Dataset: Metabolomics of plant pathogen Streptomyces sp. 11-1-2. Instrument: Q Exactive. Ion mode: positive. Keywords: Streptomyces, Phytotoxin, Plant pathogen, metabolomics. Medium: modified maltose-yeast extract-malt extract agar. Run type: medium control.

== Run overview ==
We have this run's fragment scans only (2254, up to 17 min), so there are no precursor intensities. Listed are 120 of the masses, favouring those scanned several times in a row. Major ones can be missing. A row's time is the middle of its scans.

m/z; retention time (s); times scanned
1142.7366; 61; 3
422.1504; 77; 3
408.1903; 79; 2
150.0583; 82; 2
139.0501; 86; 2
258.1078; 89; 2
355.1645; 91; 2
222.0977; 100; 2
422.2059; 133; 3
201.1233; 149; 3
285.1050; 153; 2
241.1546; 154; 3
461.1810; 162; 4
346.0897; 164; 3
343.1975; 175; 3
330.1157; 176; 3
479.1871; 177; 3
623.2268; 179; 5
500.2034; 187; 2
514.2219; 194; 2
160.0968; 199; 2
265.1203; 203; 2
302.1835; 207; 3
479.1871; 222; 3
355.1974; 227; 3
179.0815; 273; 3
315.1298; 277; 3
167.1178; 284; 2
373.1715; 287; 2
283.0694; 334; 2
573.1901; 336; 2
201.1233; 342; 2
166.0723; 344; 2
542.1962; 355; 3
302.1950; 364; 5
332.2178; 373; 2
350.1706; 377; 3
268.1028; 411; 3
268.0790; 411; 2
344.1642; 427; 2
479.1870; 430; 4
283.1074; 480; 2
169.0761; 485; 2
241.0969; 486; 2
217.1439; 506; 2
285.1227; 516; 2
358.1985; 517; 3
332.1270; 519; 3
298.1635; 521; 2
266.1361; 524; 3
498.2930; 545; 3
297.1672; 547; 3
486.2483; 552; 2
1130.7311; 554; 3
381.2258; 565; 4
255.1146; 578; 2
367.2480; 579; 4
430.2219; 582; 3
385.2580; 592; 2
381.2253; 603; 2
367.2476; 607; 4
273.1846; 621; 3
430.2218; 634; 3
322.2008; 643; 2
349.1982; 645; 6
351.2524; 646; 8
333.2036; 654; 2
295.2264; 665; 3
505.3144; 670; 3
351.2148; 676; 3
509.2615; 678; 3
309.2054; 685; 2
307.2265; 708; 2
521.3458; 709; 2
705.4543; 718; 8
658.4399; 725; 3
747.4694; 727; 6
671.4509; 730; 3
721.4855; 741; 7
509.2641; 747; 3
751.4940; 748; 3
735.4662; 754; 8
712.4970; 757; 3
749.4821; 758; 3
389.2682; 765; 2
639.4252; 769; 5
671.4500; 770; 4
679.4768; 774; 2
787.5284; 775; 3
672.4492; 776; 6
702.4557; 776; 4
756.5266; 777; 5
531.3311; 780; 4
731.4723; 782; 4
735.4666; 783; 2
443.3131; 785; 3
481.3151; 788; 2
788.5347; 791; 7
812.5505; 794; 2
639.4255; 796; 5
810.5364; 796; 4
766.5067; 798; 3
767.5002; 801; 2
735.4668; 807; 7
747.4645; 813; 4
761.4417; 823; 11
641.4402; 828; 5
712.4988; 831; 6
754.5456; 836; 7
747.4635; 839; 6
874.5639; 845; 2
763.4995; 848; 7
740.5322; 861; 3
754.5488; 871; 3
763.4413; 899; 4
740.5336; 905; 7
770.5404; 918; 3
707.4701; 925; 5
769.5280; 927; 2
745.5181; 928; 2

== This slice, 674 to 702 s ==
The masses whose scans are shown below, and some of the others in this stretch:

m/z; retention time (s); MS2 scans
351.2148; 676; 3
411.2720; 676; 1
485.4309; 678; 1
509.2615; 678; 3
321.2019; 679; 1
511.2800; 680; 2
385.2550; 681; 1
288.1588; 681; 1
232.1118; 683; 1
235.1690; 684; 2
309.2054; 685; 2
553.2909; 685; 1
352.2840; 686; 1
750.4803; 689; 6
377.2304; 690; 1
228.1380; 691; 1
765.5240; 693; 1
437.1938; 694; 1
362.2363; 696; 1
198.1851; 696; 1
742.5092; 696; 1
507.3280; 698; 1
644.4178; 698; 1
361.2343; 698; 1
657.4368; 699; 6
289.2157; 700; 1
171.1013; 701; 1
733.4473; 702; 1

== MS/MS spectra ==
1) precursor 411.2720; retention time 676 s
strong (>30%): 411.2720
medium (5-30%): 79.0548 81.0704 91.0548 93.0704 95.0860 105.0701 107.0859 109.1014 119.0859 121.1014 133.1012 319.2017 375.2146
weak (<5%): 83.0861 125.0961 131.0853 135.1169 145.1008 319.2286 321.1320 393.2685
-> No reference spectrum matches. No formula scored well. By mass alone: 107.0859 C8H11+, 105.0701 C8H9+, 95.0860 C7H11+, 93.0704 C7H9+, 81.0704 C6H9+.

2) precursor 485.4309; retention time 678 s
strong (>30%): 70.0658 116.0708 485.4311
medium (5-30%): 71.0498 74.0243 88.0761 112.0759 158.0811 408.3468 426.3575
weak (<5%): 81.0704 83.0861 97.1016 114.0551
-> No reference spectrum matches. No formula scored well. Neutral losses: C3H9N to 426.3575. By mass alone: 158.0811 C7H12NO3+, 116.0708 C5H10NO2+, 112.0759 C6H10NO+, 88.0761 C4H10NO+, 83.0861 C6H11+.

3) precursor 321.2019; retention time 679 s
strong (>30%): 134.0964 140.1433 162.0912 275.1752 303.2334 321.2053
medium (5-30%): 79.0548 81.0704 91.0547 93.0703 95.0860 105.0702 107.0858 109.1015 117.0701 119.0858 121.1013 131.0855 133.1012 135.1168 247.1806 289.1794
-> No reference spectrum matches. No formula scored well. By mass alone: 140.1433 C9H18N+, 107.0858 C8H11+, 95.0860 C7H11+, 93.0703 C7H9+, 81.0704 C6H9+.

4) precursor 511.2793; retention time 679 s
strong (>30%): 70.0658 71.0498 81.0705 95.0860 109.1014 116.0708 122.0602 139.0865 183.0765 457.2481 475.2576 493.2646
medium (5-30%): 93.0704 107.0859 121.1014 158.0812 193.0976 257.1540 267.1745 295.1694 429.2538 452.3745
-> Ion C29H39N2O6+, likely [M+H]+ of C29H38N2O6; structure open.

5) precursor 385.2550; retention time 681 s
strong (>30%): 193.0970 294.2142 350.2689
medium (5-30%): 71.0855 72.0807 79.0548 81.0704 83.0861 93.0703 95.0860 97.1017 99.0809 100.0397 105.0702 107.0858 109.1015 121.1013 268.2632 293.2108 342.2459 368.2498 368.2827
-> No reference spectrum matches. No formula scored well. By mass alone: 109.1015 C8H13+, 95.0860 C7H11+, 93.0703 C7H9+, 81.0704 C6H9+, 72.0807 C4H10N+.

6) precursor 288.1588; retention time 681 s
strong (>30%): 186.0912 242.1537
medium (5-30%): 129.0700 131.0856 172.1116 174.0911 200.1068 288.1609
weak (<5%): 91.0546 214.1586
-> Ion C17H22NO3+, likely [M+H]+ of C17H21NO3; structure open. Class: Carboxylic acids and derivatives.

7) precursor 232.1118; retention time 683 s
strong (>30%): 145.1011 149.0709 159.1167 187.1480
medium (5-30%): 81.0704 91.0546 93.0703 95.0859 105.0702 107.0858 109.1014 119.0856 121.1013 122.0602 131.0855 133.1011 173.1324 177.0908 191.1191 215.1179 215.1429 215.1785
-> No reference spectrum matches. No formula scored well. By mass alone: 107.0858 C8H11+, 105.0702 C8H9+, 95.0859 C7H11+, 93.0703 C7H9+, 81.0704 C6H9+.

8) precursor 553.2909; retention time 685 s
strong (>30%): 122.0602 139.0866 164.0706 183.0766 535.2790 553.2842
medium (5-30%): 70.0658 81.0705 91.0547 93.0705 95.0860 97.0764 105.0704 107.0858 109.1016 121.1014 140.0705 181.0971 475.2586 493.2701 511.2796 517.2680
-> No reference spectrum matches. No formula scored well. Neutral losses: C2H4O2 to 493.2701. By mass alone: 140.0705 C7H10NO2+, 139.0866 C7H11N2O+, 122.0602 C7H8NO+, 97.0764 C5H9N2+, 95.0860 C7H11+.

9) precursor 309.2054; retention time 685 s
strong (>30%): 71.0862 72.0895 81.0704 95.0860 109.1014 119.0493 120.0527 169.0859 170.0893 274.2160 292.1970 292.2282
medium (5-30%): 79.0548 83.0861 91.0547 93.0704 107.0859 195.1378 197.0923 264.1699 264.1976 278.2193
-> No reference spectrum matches. No formula scored well. By mass alone: 109.1014 C8H13+, 95.0860 C7H11+, 93.0704 C7H9+, 91.0547 C7H7+, 81.0704 C6H9+. Often a marker: 91.0547 (benzyl or tropylium); isomers are possible.

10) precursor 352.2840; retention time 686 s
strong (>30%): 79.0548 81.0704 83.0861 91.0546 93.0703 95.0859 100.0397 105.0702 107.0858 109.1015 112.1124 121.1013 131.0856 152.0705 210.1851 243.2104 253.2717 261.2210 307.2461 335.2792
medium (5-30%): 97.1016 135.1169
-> The ion is C21H38NO3+.

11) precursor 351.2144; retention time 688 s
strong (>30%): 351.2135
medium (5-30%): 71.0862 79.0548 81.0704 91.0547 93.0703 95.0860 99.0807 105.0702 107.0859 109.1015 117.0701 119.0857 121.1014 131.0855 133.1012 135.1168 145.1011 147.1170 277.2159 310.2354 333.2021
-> Ion C18H32NaO5+, likely [M+Na]+ of C18H32O5; structure open.

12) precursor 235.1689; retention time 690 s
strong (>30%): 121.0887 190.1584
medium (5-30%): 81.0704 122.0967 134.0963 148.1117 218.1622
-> Ion C15H23O2+, likely [M+H]+ of C15H22O2; structure open. Some main peaks are unassigned, so the spectrum may be mixed.

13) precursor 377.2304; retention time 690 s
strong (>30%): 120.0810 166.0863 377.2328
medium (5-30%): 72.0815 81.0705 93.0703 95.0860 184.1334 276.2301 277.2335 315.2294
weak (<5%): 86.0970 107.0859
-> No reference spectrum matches. No formula scored well. By mass alone: 120.0810 C8H10N+, 95.0860 C7H11+, 93.0703 C7H9+. Often a marker: 120.0810 (phenylalanine immonium); isomers are possible.

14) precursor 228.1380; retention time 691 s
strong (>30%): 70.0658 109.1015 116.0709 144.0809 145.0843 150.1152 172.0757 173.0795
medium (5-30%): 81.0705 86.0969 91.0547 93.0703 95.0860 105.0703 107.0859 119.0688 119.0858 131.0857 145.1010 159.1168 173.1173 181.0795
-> Best ion formula, uncertain: C15H18NO+. This spectrum alone may not be enough to confirm it.

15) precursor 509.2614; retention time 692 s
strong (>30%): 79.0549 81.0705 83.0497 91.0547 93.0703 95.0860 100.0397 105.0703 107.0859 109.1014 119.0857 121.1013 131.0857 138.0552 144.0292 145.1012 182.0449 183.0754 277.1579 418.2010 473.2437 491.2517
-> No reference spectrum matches. No formula scored well. Neutral losses: H2O to 491.2517. By mass alone: 144.0292 C5H6NO4+, 105.0703 C8H9+, 95.0860 C7H11+, 93.0703 C7H9+, 81.0705 C6H9+.

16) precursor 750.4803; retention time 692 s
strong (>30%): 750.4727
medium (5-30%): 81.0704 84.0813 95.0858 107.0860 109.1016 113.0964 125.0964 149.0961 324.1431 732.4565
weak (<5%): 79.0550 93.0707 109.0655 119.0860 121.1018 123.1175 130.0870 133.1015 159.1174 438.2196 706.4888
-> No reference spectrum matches. No formula scored well. By mass alone: 149.0961 C10H13O+, 125.0964 C8H13O+, 113.0964 C7H13O+, 107.0860 C8H11+, 84.0813 C5H10N+. Often a marker: 84.0813 (lysine or pipecolate immonium); isomers are possible.

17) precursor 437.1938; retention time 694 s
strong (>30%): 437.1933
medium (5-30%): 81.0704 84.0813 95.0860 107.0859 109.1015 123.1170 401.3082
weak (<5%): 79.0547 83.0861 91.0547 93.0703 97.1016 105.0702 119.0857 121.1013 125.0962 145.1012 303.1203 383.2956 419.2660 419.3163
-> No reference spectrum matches. No formula scored well. By mass alone: 109.1015 C8H13+, 107.0859 C8H11+, 95.0860 C7H11+, 84.0813 C5H10N+, 81.0704 C6H9+. Often a marker: 84.0813 (lysine or pipecolate immonium); isomers are possible.

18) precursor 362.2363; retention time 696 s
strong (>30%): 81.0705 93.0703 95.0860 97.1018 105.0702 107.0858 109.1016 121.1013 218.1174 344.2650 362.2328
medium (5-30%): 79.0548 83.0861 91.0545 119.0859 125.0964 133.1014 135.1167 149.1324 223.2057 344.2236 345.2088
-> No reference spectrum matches. No formula scored well. By mass alone: 121.1013 C9H13+, 109.1016 C8H13+, 107.0858 C8H11+, 95.0860 C7H11+, 93.0703 C7H9+.

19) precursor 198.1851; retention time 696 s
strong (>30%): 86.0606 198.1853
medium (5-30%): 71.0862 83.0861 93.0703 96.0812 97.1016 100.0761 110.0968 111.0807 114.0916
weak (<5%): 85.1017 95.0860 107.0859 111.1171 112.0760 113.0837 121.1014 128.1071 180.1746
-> Ion C12H24NO+, likely [M+H]+ of C12H23NO; structure open.

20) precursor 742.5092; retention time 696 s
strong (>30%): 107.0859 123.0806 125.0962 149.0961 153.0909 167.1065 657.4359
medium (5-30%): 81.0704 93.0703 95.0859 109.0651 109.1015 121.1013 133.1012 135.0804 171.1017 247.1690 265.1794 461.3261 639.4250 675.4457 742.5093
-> Tentatively Nigericin, COC1CC(CC2CCC(C)C(C(C)C(=O)O)O2)OC2(OC(C)(C3CCC(C)(C4OC(C5OC(O)(CO)C(C)CC5C)CC4C)O3)CC2C)C1C (C40H68O11, [M+NH4]+).
Candidates for C40H68O11 [M+NH4]+, with the chance of each:
Nigericin, COC1CC(CC2CCC(C)C(C(C)C(=O)O)O2)OC2(OC(C)(C3CCC(C)(C4OC(C5OC(O)(CO)C(C)CC5C)CC4C)O3)CC2C)C1C: 53%
Abierixin, COC1CC(CC(O)CCC(C)C=C(C)C(=O)O)OC2(OC(C)(C3CCC(C)(C4OC(C5OC(O)(CO)C(C)CC5C)CC4C)O3)CC2C)C1C: 12%
CC1CC(C)C(O)(CO)OC1C1CC(C)C(C2(C)CCC(C3(C)CC(C)C4(OC(CC5CCC(C)C(C(C)C(=O)O)O5)CC(CO)C4C)O3)O2)O1: 4%
something else: 31%

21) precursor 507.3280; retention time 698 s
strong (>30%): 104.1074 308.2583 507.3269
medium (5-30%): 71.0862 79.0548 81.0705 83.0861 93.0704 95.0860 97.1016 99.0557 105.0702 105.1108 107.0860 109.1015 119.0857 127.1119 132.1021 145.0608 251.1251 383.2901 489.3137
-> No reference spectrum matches. Ranked ion formulas (unconfirmed): C24H47N2O9+, score 0.35; C25H51N2O4S2+, score 0.10. By mass alone: 145.0608 C5H9N2O3+, 109.1015 C8H13+, 104.1074 C5H14NO+, 95.0860 C7H11+, 81.0705 C6H9+. Often a marker: 104.1074 (choline); isomers are possible.

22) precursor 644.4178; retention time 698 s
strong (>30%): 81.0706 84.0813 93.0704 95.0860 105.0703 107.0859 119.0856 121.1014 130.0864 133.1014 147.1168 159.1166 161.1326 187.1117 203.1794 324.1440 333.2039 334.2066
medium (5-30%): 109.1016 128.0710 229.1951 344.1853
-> The ion is C37H58NO8+.

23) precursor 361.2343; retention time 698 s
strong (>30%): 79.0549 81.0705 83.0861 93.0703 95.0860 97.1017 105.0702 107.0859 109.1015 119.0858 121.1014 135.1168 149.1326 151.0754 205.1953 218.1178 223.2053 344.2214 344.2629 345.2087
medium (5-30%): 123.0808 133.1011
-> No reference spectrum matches. No formula scored well. By mass alone: 109.1015 C8H13+, 107.0859 C8H11+, 95.0860 C7H11+, 93.0703 C7H9+, 81.0705 C6H9+.

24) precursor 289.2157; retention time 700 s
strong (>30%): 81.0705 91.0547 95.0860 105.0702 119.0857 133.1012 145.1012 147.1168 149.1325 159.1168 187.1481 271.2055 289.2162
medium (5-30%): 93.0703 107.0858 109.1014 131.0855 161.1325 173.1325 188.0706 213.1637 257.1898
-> The ion is C19H29O2+.

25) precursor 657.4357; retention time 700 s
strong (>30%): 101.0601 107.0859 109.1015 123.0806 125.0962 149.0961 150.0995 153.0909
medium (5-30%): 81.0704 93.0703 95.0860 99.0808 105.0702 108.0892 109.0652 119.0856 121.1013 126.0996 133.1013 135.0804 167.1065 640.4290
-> Tentatively C=CC=CCCC1OC2CCC3(C)OC4C(O)CC5(C)OC(CCC=C(C)C(C)=CC=O)C(C)CC5OC4CC3OC2CCC1(C)O or a related isomer (C39H60O8, [M+H]+).
Candidates for C39H60O8 [M+H]+, with the chance of each:
C=CC=CCCC1OC2CCC3(C)OC4C(O)CC5(C)OC(CCC=C(C)C(C)=CC=O)C(C)CC5OC4CC3OC2CCC1(C)O: 21%
C=CC=CCCC1CC(C)(O)CC2OC3CC4OC5CC(C)C(CCC=C(C)C(C)=CC=O)OC5(C)CC(O)C4OC3(C)CCC2O1: 10%
something else: 69%

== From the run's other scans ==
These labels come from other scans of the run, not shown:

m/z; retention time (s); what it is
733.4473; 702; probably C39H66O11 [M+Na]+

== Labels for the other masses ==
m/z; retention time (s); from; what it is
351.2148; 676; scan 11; probably C18H32O5 [M+Na]+
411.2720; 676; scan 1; unlabelled
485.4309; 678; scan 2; unlabelled
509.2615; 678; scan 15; unlabelled
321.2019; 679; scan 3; unlabelled
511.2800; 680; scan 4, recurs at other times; probably C29H38N2O6 [M+H]+ (perhaps background, or a peak's tail)
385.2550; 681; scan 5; unlabelled
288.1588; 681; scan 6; probably C17H21NO3 [M+H]+
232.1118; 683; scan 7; unlabelled
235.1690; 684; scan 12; probably C15H22O2 [M+H]+ (the spectrum may be mixed)
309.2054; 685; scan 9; unlabelled
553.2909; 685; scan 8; unlabelled
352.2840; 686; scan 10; C21H38NO3+
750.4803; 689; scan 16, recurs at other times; unlabelled (perhaps background, or a peak's tail)
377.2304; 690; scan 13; unlabelled
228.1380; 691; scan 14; tentatively C15H18NO+
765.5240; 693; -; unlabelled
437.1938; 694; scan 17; unlabelled
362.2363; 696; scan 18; unlabelled
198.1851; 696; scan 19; probably C12H23NO [M+H]+
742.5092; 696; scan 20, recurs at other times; tentatively Nigericin, C40H68O11 [M+NH4]+ (perhaps background, or a peak's tail)
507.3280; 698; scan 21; unlabelled
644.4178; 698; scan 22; C37H58NO8+
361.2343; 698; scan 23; unlabelled
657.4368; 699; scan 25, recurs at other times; tentatively C=CC=CCCC1OC2CCC3(C)OC4C(O)CC5(C)OC(CCC=C(C)C(C)=CC=O)C(C)CC5OC4CC3OC2CCC1(C)O or an isomer, C39H60O8 [M+H]+ (perhaps background, or a peak's tail)
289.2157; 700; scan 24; C19H29O2+
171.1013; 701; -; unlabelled